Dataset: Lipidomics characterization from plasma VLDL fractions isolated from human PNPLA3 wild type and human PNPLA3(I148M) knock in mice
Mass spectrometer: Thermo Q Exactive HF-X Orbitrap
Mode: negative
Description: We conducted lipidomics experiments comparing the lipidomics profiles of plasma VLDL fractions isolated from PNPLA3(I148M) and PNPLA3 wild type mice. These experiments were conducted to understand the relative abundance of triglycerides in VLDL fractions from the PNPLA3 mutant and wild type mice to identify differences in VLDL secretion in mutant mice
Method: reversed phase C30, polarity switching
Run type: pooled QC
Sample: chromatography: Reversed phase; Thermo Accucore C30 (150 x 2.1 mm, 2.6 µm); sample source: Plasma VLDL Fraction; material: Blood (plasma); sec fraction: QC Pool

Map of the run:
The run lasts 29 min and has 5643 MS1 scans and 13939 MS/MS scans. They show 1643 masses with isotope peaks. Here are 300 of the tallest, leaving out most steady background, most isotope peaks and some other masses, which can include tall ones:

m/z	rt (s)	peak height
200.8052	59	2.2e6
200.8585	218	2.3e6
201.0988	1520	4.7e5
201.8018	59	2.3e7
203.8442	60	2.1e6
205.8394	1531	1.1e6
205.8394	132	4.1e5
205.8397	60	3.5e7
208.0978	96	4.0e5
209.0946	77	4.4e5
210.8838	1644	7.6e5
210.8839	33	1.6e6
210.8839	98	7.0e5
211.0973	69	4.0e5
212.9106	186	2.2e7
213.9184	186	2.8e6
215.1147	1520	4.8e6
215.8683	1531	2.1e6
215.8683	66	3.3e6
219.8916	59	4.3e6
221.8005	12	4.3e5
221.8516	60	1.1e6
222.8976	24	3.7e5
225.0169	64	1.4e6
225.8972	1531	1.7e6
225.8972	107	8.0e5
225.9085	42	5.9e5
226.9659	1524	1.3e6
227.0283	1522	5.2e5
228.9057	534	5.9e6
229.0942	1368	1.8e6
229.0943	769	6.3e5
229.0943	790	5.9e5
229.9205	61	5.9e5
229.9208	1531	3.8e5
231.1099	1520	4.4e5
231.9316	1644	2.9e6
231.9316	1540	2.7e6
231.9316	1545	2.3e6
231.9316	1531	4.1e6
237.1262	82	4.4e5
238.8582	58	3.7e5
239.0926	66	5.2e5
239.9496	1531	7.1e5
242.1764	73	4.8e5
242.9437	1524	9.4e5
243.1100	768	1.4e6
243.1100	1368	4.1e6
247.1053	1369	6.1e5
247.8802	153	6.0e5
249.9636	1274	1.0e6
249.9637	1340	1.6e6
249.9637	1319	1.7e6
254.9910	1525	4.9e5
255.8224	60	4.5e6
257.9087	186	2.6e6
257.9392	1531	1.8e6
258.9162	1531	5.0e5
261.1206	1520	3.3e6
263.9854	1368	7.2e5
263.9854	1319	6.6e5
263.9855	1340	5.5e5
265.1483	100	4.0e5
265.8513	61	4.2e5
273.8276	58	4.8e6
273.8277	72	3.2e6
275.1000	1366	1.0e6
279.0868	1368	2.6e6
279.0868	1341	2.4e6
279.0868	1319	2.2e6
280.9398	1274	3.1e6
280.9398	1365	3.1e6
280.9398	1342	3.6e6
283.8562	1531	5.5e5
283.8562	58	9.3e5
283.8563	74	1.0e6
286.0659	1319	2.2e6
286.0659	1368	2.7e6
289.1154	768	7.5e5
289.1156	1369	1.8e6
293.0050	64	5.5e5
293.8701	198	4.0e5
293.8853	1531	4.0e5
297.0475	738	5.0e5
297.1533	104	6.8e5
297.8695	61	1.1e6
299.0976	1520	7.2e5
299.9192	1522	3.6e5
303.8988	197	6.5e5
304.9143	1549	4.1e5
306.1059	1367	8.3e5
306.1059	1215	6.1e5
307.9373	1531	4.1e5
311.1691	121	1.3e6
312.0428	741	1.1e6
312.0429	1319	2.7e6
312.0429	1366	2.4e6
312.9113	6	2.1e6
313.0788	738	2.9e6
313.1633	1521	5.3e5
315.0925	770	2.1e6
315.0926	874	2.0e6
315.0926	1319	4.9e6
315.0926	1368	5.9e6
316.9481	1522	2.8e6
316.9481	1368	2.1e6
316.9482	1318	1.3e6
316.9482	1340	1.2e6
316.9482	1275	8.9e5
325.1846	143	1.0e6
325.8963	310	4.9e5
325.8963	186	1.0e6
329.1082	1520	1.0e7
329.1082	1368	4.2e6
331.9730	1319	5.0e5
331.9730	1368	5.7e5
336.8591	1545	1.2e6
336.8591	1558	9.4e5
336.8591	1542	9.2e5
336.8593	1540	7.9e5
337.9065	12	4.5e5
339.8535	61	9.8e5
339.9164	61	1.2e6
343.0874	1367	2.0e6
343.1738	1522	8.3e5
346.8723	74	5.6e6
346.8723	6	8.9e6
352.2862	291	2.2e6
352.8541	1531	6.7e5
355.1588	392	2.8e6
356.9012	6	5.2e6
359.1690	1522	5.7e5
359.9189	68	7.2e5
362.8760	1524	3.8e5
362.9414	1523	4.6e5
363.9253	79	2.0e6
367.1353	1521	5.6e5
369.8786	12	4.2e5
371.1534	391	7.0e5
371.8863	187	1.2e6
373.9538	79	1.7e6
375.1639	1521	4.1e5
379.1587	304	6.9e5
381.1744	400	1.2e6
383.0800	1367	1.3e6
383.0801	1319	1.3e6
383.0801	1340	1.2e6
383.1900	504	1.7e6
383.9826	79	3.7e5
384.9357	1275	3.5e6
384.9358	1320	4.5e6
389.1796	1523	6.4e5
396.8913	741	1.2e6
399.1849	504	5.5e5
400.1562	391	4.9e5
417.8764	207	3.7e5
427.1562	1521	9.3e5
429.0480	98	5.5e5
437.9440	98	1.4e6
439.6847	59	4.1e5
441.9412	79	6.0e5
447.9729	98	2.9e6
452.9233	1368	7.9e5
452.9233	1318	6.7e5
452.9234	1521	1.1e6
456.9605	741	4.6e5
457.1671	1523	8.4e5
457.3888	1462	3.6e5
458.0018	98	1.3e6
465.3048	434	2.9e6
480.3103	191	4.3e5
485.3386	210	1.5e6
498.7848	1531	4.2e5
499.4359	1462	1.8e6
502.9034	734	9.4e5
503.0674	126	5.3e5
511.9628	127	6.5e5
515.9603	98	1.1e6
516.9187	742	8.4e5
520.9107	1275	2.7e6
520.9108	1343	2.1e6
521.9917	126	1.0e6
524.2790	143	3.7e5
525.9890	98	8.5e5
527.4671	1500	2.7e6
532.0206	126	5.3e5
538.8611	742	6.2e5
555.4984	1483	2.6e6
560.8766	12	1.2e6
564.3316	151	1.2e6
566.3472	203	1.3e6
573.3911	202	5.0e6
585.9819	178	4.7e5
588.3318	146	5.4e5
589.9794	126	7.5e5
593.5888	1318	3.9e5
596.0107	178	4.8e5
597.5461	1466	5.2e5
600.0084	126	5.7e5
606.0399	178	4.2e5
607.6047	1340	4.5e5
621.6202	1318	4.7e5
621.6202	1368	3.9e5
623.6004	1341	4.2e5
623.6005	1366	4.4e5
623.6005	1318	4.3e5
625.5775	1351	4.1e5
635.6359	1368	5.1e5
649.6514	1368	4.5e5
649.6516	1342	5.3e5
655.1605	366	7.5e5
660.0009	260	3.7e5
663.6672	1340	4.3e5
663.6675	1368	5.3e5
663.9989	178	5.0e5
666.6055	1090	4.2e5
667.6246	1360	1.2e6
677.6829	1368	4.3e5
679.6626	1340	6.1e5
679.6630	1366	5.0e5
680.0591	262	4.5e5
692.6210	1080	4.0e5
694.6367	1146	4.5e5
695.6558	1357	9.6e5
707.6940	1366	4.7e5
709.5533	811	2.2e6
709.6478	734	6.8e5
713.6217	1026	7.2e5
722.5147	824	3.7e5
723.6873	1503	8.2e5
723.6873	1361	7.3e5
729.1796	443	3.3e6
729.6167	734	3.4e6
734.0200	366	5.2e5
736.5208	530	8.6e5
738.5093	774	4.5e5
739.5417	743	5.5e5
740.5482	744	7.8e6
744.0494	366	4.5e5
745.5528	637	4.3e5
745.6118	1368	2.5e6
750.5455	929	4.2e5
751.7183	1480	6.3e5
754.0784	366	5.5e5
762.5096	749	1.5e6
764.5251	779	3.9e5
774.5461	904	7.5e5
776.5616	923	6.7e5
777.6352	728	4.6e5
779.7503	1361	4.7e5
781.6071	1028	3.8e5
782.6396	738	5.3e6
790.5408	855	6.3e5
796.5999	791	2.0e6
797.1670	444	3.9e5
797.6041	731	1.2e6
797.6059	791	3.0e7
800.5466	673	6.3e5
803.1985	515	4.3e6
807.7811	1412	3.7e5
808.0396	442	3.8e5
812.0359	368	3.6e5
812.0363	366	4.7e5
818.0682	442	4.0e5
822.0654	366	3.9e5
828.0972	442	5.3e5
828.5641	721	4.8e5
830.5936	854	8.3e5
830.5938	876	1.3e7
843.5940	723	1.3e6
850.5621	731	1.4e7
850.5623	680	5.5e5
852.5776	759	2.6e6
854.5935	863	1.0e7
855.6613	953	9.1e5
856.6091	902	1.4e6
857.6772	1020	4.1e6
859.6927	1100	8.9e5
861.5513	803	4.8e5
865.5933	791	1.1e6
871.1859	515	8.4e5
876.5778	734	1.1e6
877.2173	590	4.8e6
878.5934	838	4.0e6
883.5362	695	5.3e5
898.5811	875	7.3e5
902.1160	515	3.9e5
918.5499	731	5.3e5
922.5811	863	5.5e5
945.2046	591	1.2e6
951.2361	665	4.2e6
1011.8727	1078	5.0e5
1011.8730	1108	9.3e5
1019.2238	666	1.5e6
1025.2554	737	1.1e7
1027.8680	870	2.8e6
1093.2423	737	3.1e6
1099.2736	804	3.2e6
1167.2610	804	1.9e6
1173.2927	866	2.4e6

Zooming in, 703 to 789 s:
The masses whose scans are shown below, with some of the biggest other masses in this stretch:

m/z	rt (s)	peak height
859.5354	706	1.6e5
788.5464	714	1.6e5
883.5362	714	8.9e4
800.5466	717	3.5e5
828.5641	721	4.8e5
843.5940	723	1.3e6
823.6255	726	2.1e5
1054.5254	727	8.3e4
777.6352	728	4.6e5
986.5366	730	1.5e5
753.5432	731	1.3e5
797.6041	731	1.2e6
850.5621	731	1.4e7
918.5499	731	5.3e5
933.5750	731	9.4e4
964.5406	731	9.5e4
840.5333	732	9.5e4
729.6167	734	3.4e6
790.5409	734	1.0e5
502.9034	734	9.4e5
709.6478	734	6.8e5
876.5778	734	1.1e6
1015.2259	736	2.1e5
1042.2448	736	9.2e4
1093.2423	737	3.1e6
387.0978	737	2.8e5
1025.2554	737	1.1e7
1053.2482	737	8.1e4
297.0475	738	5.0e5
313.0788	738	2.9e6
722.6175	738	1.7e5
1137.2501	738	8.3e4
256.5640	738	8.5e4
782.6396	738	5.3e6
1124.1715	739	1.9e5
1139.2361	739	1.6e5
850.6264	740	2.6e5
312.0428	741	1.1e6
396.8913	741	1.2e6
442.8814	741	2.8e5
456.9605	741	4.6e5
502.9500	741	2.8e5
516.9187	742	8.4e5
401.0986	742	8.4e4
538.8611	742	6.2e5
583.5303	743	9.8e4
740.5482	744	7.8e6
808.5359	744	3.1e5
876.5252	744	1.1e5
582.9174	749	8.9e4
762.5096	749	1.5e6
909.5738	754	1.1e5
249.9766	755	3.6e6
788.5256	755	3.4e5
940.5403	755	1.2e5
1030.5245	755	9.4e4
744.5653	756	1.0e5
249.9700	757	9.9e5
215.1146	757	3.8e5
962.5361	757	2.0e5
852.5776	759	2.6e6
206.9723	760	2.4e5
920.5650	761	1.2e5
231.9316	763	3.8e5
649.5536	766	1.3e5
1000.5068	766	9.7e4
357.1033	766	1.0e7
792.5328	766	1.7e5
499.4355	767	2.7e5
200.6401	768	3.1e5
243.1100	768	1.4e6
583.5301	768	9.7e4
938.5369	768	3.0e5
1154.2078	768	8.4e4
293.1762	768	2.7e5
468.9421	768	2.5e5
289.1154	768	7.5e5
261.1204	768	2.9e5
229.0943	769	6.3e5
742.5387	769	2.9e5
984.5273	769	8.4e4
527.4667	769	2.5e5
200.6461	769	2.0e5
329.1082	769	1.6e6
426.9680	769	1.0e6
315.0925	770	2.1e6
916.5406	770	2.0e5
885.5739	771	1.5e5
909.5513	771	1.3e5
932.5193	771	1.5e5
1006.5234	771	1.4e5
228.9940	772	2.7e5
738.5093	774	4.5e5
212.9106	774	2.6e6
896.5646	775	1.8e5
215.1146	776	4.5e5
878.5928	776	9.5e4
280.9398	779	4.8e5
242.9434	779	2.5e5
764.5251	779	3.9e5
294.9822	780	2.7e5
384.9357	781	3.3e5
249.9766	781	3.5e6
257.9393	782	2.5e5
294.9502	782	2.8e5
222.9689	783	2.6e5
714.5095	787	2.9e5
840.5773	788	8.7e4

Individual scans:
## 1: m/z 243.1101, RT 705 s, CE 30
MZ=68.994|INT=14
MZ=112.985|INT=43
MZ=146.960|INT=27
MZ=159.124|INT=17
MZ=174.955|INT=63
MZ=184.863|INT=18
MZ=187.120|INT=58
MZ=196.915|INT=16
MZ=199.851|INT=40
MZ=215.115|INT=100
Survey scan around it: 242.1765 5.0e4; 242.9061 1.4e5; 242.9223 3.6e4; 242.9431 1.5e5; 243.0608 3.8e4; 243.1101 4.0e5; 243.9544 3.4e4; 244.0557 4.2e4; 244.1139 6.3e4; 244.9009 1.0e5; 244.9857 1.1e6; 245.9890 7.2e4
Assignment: Best ion formula, uncertain: C9H15N4O4-. Another ion of the same compound would help confirm this. Much of the strong signal is not assigned to this ion.

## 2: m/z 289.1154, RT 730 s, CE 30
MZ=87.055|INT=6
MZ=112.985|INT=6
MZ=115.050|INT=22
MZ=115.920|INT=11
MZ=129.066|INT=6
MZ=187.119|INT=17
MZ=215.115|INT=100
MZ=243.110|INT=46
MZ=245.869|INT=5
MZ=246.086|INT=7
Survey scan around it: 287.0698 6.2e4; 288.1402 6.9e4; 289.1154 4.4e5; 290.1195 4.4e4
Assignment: Best ion formula, uncertain: C10H17N4O6-. Class: Carboxylic acids and derivatives.
Fragment ions:
243.110 C9H15N4O4- loss of CH2O2
215.115 C8H15N4O3- loss of C2H2O3
187.119 C7H15N4O2- loss of C3H2O4
129.066 C5H9N2O2- loss of C5H8N2O4
115.050 C4H7N2O2- loss of C6H10N2O4
87.055 C3H7N2O-

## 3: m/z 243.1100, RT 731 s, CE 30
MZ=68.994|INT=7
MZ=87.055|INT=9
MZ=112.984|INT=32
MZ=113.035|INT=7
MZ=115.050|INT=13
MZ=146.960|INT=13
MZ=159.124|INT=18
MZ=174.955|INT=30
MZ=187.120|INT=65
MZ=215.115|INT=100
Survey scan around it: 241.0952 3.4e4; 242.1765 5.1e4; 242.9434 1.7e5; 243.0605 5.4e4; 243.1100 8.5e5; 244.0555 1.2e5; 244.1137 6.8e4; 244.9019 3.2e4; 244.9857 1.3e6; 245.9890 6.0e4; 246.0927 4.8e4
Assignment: Comes out with scan 2, which has this ion among its fragments, so it may be a piece formed before the scan. From this scan alone: Probably not a sample metabolite as such: magnesium adduct ion, MgC11H15N4O-.

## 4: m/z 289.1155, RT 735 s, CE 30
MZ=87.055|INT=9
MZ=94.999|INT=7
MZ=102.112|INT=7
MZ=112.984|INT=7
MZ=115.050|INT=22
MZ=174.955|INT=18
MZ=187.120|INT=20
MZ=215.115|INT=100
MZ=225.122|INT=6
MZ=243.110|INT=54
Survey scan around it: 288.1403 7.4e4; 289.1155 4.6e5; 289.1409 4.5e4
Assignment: Best ion formula, uncertain: C10H17N4O6-. Class: Carboxylic acids and derivatives.
Fragment ions:
243.110 C9H15N4O4- loss of CH2O2
215.115 C8H15N4O3- loss of C2H2O3
187.120 C7H15N4O2- loss of C3H2O4
115.050 C4H7N2O2- loss of C6H10N2O4

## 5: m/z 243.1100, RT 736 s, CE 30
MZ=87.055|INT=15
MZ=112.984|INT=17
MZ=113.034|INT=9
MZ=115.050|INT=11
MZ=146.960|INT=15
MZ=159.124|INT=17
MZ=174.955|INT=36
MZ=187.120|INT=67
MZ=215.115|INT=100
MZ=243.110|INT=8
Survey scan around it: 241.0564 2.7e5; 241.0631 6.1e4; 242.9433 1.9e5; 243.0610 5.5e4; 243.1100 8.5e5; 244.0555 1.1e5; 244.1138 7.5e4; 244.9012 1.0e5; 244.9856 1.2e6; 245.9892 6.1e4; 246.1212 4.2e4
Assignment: Appears at about the same time as scan 2, which has this ion among its fragments, so it may be a piece formed before the scan. Without that clue: Probably not a sample metabolite as such: magnesium adduct ion, MgC11H15N4O-.

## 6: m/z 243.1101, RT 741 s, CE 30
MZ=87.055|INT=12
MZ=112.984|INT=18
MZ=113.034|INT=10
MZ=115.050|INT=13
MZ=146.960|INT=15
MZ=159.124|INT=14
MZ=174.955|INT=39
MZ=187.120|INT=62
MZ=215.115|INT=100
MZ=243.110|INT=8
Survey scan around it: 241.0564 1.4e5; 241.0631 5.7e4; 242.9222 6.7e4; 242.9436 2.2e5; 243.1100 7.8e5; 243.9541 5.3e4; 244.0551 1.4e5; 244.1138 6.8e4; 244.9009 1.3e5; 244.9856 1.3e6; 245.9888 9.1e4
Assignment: Appears at about the same time as scan 2, whose fragments include this mass, so it may be a piece broken off in the ion source. Going by this scan only: Probably not a sample metabolite as such: magnesium adduct ion, MgC11H15N4O-.

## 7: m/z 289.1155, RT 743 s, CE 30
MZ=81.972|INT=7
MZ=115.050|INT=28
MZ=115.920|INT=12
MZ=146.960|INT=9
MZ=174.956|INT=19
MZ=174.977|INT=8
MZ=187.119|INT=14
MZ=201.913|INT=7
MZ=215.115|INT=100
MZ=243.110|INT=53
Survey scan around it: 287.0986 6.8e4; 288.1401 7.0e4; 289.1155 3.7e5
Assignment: Best ion formula, uncertain: C10H17N4O6-. Class: Carboxylic acids and derivatives.
Fragment ions:
243.110 C9H15N4O4- loss of CH2O2
215.115 C8H15N4O3- loss of C2H2O3
187.119 C7H15N4O2- loss of C3H2O4
115.050 C4H7N2O2- loss of C6H10N2O4

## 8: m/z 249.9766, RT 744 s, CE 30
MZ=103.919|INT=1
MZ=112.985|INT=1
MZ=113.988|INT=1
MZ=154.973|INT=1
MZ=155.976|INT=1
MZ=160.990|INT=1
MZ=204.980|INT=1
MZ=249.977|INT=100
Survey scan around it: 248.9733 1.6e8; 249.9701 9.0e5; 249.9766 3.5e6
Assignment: Reads as inorganic or metal-containing ion.

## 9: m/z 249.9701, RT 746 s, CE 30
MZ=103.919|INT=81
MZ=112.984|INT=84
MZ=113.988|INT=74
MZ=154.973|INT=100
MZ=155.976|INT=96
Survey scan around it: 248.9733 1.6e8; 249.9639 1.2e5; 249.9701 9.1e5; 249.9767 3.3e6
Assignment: Reads as inorganic or metal-containing ion. The spectrum may be mixed.

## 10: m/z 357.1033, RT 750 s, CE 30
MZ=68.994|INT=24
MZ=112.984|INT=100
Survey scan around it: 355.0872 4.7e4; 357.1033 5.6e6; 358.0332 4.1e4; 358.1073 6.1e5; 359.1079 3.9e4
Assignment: Best ion formula, uncertain: C11H18N4NaO8-. Another ion of the same compound would help confirm this.
Fragment ions:
112.984 C2H2NaO4-

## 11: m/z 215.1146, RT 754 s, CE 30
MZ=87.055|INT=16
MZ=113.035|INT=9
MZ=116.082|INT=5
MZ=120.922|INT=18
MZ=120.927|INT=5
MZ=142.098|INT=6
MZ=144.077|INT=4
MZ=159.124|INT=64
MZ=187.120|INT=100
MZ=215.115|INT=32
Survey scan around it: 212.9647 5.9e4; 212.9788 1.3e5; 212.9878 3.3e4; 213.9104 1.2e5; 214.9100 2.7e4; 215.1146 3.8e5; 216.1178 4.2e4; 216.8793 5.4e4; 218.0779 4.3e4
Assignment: C8H15N4O3-; most likely C8H16N4O3 as [M-H]-. No structure assigned. Class: Carboxylic acids and derivatives.
Chance of each structure for C8H16N4O3 [M-H]-:
NCCN(C=O)CC(=O)NCCNC=O (in silico): 0.05
O=CNCCNCC(=O)NCCNC=O (in silico): 0.05
none of these: 0.90
Fragment ions:
215.115 C8H15N4O3- (precursor)
187.120 C7H15N4O2- loss of CO
159.124 C6H15N4O- loss of C2O2
144.077 C5H10N3O2- loss of C3H5NO
142.098 C6H12N3O- loss of C2H3NO2
116.082 C4H10N3O- loss of C4H5NO2
113.035 C4H5N2O2- loss of C4H10N2O

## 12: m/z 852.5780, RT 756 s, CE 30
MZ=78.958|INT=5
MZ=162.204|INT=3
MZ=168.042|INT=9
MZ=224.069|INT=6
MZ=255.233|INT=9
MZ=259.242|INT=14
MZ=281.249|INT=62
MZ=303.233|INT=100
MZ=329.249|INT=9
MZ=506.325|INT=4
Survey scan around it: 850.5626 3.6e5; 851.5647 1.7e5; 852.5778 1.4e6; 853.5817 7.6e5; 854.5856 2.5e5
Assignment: [M+HCOO]- of PC 38:5, C46H82NO8P.
Fragment ions:
329.249 C22H33O2-
303.233 C20H31O2-
281.249 C18H33O2-
259.242 C19H31-
255.233 C16H31O2-
224.069 C7H15NO5P-
168.042 C4H11NO4P-

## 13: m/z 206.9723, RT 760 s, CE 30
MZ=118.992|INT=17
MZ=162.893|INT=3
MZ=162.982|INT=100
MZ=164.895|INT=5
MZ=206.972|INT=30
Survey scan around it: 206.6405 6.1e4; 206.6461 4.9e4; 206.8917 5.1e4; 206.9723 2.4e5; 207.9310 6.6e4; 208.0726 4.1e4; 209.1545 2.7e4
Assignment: Reads as inorganic or metal-containing ion. This scan alone may not settle the call.

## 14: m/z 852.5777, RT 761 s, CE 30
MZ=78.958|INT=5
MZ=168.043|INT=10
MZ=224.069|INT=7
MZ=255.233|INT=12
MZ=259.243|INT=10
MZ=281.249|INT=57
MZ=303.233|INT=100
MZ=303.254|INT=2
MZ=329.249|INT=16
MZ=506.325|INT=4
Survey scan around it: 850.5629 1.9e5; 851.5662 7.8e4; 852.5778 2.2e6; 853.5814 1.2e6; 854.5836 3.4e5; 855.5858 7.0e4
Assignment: [M+HCOO]- of PC 38:5, C46H82NO8P.
Fragment ions:
506.325 C25H49NO7P-
329.249 C22H33O2-
303.233 C20H31O2-
281.249 C18H33O2-
259.243 C19H31-
255.233 C16H31O2-
224.069 C7H15NO5P-
168.043 C4H11NO4P-

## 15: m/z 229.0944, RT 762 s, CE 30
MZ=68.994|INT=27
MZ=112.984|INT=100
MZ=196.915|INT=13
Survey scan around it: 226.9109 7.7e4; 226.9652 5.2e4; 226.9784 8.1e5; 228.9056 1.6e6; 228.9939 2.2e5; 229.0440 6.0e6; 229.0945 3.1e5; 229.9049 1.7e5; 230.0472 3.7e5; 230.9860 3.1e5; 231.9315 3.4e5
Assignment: Best ion formula, uncertain: C8H13N4O4-. Another ion of the same compound would help confirm this. Much of the strong signal is not assigned to this ion. The spectrum may be mixed.

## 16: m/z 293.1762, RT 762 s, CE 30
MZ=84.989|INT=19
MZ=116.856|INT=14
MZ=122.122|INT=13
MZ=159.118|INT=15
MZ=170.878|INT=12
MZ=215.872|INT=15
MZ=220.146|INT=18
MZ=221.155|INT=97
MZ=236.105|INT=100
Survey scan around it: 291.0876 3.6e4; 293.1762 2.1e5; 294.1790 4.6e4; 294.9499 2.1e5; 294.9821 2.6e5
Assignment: C17H25O4-; most likely C17H26O4 as [M-H]-. No structure assigned.
Chance of each structure for C17H26O4 [M-H]-:
CC(C)(C)C1=CC(O)(CCC(=O)O)C=C(C(C)(C)C)C1=O: 0.18
CCOC(=O)C1=CC(O)(C(C)(C)C)C(=O)C(C(C)(C)C)=C1: 0.04
(3,5-ditert-butyl-4-hydroxyphenyl) 3-hydroxypropanoate, CC(C)(C)c1cc(OC(=O)CCO)cc(C(C)(C)C)c1O: 0.04
none of these: 0.74
Fragment ions:
236.105 C13H16O4-•
221.155 C14H21O2- loss of C3H4O2
220.146 C14H20O2-•
159.118 C12H15- loss of C5H10O4

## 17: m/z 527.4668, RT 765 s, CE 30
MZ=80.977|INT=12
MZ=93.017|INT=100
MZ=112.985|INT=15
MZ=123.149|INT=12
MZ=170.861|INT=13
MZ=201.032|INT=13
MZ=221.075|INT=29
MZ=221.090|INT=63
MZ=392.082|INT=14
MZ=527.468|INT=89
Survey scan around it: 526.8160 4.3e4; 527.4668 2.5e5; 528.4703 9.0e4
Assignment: Composition C32H63O5-; not identified further. Another ion of the same compound would help confirm this. Much of the strong signal is not assigned to this ion.

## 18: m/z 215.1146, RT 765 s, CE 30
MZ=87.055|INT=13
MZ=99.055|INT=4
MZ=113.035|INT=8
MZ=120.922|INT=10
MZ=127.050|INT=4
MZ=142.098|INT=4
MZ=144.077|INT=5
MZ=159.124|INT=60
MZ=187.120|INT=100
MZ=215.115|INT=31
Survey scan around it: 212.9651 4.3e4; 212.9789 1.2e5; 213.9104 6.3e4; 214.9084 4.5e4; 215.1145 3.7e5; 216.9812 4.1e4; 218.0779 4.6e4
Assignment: C8H15N4O3-; most likely C8H16N4O3 as [M-H]-. No structure assigned. Class: Carboxylic acids and derivatives.
Chance of each structure for C8H16N4O3 [M-H]-:
NCCN(C=O)CC(=O)NCCNC=O (in silico): 0.05
O=CNCCNCC(=O)NCCNC=O (in silico): 0.05
none of these: 0.90
Fragment ions:
215.115 C8H15N4O3- (precursor)
187.120 C7H15N4O2- loss of CO
159.124 C6H15N4O- loss of C2O2
144.077 C5H10N3O2- loss of C3H5NO
142.098 C6H12N3O- loss of C2H3NO2
113.035 C4H5N2O2- loss of C4H10N2O

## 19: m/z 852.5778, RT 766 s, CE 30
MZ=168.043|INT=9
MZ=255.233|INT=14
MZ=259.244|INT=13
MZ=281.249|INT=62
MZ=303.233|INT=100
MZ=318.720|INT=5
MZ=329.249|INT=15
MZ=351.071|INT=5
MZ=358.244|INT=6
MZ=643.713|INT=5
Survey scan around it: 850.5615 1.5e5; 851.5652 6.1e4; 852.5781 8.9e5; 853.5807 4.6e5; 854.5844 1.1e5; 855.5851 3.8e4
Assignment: Composition C47H83NO10P-; not identified further. Class: Glycerophospholipids.
Fragment ions:
329.249 C22H33O2-
303.233 C20H31O2-
281.249 C18H33O2-
259.244 C19H31-
255.233 C16H31O2-
168.043 C4H11NO4P-

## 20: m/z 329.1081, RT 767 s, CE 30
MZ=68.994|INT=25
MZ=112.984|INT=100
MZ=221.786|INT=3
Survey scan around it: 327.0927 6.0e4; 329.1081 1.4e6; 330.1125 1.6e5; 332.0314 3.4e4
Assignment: C10H16F3N4O5-; most likely C8H16N4O3 as [M+CF3COO]-. No structure assigned. Class: Carboxylic acids and derivatives. Another ion of the same compound would help confirm this.
Fragment ions:
112.984 C2F3O2-

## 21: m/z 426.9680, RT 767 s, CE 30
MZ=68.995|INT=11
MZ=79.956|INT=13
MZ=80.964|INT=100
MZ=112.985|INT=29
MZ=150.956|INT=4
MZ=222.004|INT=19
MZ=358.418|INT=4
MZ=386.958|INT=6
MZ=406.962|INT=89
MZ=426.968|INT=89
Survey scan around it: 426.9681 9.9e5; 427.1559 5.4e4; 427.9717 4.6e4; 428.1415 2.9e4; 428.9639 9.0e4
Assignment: Reads as inorganic or metal-containing ion.

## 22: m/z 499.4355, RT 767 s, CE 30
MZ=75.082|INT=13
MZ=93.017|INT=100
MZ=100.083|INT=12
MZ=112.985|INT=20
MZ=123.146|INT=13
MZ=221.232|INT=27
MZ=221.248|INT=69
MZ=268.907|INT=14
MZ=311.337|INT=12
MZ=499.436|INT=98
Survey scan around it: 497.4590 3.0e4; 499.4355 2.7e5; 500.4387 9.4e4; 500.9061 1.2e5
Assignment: Best ion formula, uncertain: C30H59O5-. Another ion of the same compound would help confirm this. Much of the strong signal is not assigned to this ion.

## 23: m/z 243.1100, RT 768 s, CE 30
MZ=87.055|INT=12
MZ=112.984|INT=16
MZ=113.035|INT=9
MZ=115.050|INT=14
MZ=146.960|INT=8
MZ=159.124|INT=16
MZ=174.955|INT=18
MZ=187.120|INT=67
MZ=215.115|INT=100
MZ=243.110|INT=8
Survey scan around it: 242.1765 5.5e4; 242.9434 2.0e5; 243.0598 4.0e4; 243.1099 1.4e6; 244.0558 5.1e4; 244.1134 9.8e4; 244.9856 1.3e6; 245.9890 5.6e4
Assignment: This mass peaks at the same time as that of scan 2, whose fragments include this mass, so it may be a piece formed before the scan. From this scan alone: Probably not a sample metabolite as such: magnesium adduct ion, MgC11H15N4O-.

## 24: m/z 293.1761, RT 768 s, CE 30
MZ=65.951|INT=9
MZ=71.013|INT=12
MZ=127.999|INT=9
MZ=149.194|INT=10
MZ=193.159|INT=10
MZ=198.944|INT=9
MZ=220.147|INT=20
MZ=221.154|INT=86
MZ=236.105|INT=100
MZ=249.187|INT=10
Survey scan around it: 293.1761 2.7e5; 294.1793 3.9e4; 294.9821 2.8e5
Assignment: C17H25O4-; most likely C17H26O4 as [M-H]-. No structure assigned.
Chance of each structure for C17H26O4 [M-H]-:
CC(C)(C)C1=CC(O)(CCC(=O)O)C=C(C(C)(C)C)C1=O: 0.18
CCOC(=O)C1=CC(O)(C(C)(C)C)C(=O)C(C(C)(C)C)=C1: 0.04
(3,5-ditert-butyl-4-hydroxyphenyl) 3-hydroxypropanoate, CC(C)(C)c1cc(OC(=O)CCO)cc(C(C)(C)C)c1O: 0.04
none of these: 0.74
Fragment ions:
236.105 C13H16O4-•
221.154 C14H21O2- loss of C3H4O2
220.147 C14H20O2-•
193.159 C13H21O- loss of C4H4O3

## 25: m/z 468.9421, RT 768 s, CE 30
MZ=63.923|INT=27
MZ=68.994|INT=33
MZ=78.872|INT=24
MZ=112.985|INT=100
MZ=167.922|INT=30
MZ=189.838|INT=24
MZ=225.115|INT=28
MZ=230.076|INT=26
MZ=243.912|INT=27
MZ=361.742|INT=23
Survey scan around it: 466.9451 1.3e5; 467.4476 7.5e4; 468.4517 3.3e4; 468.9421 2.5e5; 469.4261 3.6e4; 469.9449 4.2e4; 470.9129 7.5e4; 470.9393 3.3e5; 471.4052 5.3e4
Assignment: Reads as inorganic or metal-containing ion.

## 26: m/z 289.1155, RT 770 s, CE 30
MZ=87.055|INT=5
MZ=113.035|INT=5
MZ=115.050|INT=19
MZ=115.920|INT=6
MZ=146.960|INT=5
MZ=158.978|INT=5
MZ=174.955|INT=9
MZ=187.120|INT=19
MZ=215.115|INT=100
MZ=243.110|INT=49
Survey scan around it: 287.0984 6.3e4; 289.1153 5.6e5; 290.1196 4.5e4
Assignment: Best ion formula, uncertain: C10H17N4O6-. Class: Carboxylic acids and derivatives.
Fragment ions:
243.110 C9H15N4O4- loss of CH2O2
215.115 C8H15N4O3- loss of C2H2O3
187.120 C7H15N4O2- loss of C3H2O4
115.050 C4H7N2O2- loss of C6H10N2O4
113.035 C4H5N2O2- loss of C6H12N2O4
87.055 C3H7N2O-

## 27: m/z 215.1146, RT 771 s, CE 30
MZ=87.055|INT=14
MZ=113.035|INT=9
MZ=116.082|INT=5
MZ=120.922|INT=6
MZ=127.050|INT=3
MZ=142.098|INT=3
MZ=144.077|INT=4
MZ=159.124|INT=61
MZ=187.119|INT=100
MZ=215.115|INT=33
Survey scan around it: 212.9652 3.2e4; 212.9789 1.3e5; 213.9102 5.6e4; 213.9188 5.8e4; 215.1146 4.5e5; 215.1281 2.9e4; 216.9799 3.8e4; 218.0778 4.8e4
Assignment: C8H15N4O3-; most likely C8H16N4O3 as [M-H]-. No structure assigned. Class: Carboxylic acids and derivatives.
Chance of each structure for C8H16N4O3 [M-H]-:
NCCN(C=O)CC(=O)NCCNC=O (in silico): 0.05
O=CNCCNCC(=O)NCCNC=O (in silico): 0.05
none of these: 0.90
Fragment ions:
215.115 C8H15N4O3- (precursor)
187.119 C7H15N4O2- loss of CO
159.124 C6H15N4O- loss of C2O2
144.077 C5H10N3O2- loss of C3H5NO
113.035 C4H5N2O2- loss of C4H10N2O

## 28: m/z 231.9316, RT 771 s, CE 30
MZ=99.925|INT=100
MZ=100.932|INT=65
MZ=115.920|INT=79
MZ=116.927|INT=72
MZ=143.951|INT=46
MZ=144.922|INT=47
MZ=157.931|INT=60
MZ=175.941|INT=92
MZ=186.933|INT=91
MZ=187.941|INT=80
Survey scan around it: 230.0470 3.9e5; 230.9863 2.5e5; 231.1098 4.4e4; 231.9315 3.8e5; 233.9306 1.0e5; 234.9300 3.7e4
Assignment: Reads as inorganic or metal-containing ion.

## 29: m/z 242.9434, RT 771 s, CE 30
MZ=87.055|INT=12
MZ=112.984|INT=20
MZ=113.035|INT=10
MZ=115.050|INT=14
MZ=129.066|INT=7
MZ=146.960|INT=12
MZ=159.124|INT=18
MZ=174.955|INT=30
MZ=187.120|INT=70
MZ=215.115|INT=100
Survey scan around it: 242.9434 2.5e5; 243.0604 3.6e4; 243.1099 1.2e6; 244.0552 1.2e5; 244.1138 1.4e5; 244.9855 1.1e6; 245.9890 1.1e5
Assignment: Formula: undetermined. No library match. The spectrum may be mixed.

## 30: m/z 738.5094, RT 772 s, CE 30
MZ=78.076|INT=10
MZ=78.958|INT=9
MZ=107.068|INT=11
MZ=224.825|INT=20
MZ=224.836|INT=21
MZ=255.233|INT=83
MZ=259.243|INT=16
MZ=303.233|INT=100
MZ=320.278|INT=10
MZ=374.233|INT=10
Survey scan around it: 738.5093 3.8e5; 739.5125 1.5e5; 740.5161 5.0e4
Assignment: Formula: undetermined. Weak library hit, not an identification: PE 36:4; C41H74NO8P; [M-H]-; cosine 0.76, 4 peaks.

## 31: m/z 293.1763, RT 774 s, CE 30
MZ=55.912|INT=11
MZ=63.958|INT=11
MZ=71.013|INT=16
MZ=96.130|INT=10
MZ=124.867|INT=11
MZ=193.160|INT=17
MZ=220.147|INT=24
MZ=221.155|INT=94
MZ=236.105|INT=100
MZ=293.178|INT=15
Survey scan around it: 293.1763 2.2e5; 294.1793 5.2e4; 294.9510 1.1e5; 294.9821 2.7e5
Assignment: C17H25O4-; most likely C17H26O4 as [M-H]-. No structure assigned.
Chance of each structure for C17H26O4 [M-H]-:
CC(C)(C)C1=CC(O)(CCC(=O)O)C=C(C(C)(C)C)C1=O: 0.18
CCOC(=O)C1=CC(O)(C(C)(C)C)C(=O)C(C(C)(C)C)=C1: 0.04
(3,5-ditert-butyl-4-hydroxyphenyl) 3-hydroxypropanoate, CC(C)(C)c1cc(OC(=O)CCO)cc(C(C)(C)C)c1O: 0.04
none of these: 0.74
Fragment ions:
293.178 C17H25O4- (precursor)
236.105 C13H16O4-•
221.155 C14H21O2- loss of C3H4O2
220.147 C14H20O2-•
193.160 C13H21O- loss of C4H4O3

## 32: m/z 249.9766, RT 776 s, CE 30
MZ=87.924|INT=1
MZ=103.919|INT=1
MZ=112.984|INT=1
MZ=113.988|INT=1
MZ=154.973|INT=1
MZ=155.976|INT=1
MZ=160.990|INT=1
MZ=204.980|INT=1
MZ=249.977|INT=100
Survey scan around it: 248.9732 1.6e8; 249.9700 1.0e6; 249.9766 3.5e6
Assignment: Reads as inorganic or metal-containing ion.

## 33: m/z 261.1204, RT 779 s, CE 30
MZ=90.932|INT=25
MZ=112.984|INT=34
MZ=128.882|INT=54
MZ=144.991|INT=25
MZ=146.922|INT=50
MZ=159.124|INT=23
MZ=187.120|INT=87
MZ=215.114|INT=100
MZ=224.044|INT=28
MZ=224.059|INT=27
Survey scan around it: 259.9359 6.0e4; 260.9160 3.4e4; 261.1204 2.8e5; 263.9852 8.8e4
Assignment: Best ion formula, uncertain: C9H17N4O5-. Much of the strong signal is not assigned to this ion.

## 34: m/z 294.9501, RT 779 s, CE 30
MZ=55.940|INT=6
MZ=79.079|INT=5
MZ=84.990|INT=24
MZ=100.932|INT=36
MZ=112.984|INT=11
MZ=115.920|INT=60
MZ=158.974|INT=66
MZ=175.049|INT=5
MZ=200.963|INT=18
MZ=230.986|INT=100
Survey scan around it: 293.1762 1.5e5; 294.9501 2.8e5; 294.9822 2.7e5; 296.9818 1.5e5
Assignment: Reads as inorganic or metal-containing ion.

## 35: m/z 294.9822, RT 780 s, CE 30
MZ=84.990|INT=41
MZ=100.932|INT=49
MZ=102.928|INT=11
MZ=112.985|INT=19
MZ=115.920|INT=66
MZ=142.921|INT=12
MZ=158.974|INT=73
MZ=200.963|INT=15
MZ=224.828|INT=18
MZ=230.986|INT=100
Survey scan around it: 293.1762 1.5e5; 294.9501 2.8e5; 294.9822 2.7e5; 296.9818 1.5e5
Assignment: Reads as inorganic or metal-containing ion. The spectrum may be mixed.

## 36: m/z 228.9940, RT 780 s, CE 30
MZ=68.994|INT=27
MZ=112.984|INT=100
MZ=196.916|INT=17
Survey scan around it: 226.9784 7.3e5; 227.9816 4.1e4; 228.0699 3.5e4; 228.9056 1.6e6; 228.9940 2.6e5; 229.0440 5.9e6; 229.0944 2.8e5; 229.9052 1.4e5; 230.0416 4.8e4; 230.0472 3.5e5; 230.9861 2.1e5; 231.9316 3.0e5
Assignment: Best ion formula, uncertain: C4H3F6O4-. The spectrum may be mixed.
Fragment ions:
112.984 C2F3O2- loss of C2H3F3O2

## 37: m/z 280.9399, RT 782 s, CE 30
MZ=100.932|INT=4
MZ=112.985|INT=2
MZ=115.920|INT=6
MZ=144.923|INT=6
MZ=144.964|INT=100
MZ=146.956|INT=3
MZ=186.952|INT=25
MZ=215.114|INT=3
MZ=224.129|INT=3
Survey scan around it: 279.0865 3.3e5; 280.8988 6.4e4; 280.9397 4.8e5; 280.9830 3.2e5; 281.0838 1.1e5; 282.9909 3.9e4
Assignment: Reads as inorganic or metal-containing ion. The spectrum may be mixed.

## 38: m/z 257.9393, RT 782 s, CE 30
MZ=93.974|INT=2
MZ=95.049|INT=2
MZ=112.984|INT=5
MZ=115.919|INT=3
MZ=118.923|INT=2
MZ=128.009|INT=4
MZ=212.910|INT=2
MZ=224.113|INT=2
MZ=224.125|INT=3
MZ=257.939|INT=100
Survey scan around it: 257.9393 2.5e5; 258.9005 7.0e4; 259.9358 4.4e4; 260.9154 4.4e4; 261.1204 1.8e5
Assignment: Reads as inorganic or metal-containing ion.

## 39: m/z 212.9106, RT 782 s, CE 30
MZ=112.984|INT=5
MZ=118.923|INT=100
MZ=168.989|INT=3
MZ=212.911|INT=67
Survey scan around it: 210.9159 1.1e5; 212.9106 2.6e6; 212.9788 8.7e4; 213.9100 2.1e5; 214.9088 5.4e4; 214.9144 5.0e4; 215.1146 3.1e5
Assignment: Reads as inorganic or metal-containing ion.

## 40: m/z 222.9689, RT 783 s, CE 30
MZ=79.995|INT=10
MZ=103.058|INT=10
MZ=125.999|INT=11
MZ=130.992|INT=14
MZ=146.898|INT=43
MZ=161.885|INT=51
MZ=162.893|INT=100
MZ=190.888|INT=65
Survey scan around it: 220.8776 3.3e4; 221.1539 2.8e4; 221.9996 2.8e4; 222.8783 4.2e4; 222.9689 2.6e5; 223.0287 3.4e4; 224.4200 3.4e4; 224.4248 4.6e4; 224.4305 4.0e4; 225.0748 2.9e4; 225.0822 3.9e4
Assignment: Reads as inorganic or metal-containing ion.

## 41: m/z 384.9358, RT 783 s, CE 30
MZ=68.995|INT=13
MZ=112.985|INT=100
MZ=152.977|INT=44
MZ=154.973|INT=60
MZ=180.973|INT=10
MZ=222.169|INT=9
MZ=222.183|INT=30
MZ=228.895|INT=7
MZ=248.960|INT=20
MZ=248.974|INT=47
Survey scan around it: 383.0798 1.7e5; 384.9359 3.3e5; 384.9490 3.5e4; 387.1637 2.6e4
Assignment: Reads as inorganic or metal-containing ion.

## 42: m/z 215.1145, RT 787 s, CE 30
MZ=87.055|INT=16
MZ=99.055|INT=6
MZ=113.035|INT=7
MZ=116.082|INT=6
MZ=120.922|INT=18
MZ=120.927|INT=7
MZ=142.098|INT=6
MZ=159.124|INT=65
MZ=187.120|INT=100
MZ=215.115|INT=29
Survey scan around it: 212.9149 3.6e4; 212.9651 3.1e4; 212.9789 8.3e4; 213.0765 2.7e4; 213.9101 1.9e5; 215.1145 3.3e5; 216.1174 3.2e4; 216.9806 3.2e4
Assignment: C8H15N4O3-; most likely C8H16N4O3 as [M-H]-. No structure assigned. Class: Carboxylic acids and derivatives.
Chance of each structure for C8H16N4O3 [M-H]-:
NCCN(C=O)CC(=O)NCCNC=O (in silico): 0.05
O=CNCCNCC(=O)NCCNC=O (in silico): 0.05
none of these: 0.90
Fragment ions:
215.115 C8H15N4O3- (precursor)
187.120 C7H15N4O2- loss of CO
159.124 C6H15N4O- loss of C2O2
142.098 C6H12N3O- loss of C2H3NO2
116.082 C4H10N3O- loss of C4H5NO2
113.035 C4H5N2O2- loss of C4H10N2O
99.055 C4H7N2O- loss of C4H8N2O2

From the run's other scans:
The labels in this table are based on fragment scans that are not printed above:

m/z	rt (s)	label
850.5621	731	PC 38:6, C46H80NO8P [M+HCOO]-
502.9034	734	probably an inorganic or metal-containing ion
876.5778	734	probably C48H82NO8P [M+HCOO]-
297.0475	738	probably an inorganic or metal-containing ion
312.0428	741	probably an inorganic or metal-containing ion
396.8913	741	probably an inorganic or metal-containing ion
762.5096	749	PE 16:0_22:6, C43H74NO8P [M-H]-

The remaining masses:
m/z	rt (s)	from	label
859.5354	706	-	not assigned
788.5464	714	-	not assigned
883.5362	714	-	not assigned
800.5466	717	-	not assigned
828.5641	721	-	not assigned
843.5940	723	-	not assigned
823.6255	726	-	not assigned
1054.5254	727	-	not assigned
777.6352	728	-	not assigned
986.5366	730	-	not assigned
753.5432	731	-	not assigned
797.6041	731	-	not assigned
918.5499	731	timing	probably [M+HCOO+HCOONa]- of the molecule that gives 850.5621 (PC 38:6)
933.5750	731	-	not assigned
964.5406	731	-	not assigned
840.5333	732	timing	probably [M+Cl]- of the molecule that gives 850.5621 (PC 38:6)
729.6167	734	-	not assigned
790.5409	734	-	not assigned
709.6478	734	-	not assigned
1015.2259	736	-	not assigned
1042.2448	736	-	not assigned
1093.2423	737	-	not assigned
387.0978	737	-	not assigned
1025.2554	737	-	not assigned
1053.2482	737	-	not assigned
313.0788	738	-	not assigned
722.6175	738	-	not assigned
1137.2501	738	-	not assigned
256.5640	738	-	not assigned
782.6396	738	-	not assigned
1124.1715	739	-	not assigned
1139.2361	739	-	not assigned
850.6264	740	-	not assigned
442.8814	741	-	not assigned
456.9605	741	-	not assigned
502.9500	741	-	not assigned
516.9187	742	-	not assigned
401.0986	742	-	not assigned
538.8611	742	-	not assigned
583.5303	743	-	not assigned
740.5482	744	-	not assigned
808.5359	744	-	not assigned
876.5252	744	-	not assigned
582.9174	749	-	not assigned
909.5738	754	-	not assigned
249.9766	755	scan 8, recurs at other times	probably an inorganic or metal-containing ion (perhaps background, or a peak's tail)
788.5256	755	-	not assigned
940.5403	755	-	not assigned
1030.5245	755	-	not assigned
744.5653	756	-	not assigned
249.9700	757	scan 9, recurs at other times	probably an inorganic or metal-containing ion (perhaps background, or a peak's tail)
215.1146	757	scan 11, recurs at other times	probably C8H16N4O3 [M-H]- (perhaps background, or a peak's tail)
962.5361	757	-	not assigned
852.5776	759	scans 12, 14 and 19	PC 38:5, C46H82NO8P [M+HCOO]-
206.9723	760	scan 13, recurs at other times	probably an inorganic or metal-containing ion (perhaps background, or a peak's tail)
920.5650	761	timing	probably [M+HCOO+HCOONa]- of the molecule that gives 852.5776 (PC 38:5)
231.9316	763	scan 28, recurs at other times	probably an inorganic or metal-containing ion (perhaps background, or a peak's tail)
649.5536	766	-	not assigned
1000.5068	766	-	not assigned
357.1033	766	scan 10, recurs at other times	tentatively C11H18N4NaO8- (perhaps background, or a peak's tail)
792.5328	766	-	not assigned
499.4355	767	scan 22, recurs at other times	tentatively C30H59O5- (the spectrum may be mixed) (perhaps background, or a peak's tail)
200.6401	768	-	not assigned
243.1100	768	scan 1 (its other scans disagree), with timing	C9H15N4O4-, probably an in-source fragment of the molecule that gives 289.1154 (tentatively C10H17N4O6-)
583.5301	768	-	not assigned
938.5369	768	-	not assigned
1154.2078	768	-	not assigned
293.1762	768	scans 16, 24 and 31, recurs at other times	probably C17H26O4 [M-H]- (perhaps background, or a peak's tail)
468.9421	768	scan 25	probably an inorganic or metal-containing ion
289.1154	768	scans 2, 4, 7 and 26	tentatively C10H17N4O6-
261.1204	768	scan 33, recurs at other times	tentatively C9H17N4O5- (the spectrum may be mixed) (perhaps background, or a peak's tail)
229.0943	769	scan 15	tentatively C8H13N4O4- (the spectrum may be mixed)
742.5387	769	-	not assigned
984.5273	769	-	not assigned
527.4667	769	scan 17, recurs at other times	probably C32H63O5- (the spectrum may be mixed) (perhaps background, or a peak's tail)
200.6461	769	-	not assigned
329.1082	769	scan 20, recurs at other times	probably C8H16N4O3 [M+CF3COO]- (perhaps background, or a peak's tail)
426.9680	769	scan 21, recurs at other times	probably an inorganic or metal-containing ion (perhaps background, or a peak's tail)
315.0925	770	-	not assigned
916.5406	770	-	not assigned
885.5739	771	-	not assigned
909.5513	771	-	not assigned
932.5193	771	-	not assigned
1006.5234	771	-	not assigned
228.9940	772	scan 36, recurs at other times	tentatively C4H3F6O4- (the spectrum may be mixed) (perhaps background, or a peak's tail)
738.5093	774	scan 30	not assigned
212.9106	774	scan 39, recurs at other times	probably an inorganic or metal-containing ion (perhaps background, or a peak's tail)
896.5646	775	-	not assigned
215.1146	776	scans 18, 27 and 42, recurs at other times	probably C8H16N4O3 [M-H]- (perhaps background, or a peak's tail)
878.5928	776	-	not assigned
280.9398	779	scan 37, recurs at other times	probably an inorganic or metal-containing ion (perhaps background, or a peak's tail)
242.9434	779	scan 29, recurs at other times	not assigned (perhaps background, or a peak's tail)
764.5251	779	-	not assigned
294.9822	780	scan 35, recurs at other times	probably an inorganic or metal-containing ion (perhaps background, or a peak's tail)
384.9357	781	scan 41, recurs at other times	probably an inorganic or metal-containing ion (perhaps background, or a peak's tail)
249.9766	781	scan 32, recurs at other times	probably an inorganic or metal-containing ion (perhaps background, or a peak's tail)
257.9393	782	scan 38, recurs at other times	probably an inorganic or metal-containing ion (perhaps background, or a peak's tail)
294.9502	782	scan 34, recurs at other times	probably an inorganic or metal-containing ion (perhaps background, or a peak's tail)
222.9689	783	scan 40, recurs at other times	probably an inorganic or metal-containing ion (perhaps background, or a peak's tail)
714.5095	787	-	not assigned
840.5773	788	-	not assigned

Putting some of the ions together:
- At 731 s, 3 masses probably come from one molecule, PC 38:6 (C46H80NO8P): 850.5621 [M+HCOO]-, 840.5333 [M+Cl]- and 918.5499 [M+HCOO+HCOONa]-.
- At 759 s, 2 masses probably come from one molecule, PC 38:5 (C46H82NO8P): 852.5776 [M+HCOO]- and 920.5650 [M+HCOO+HCOONa]-.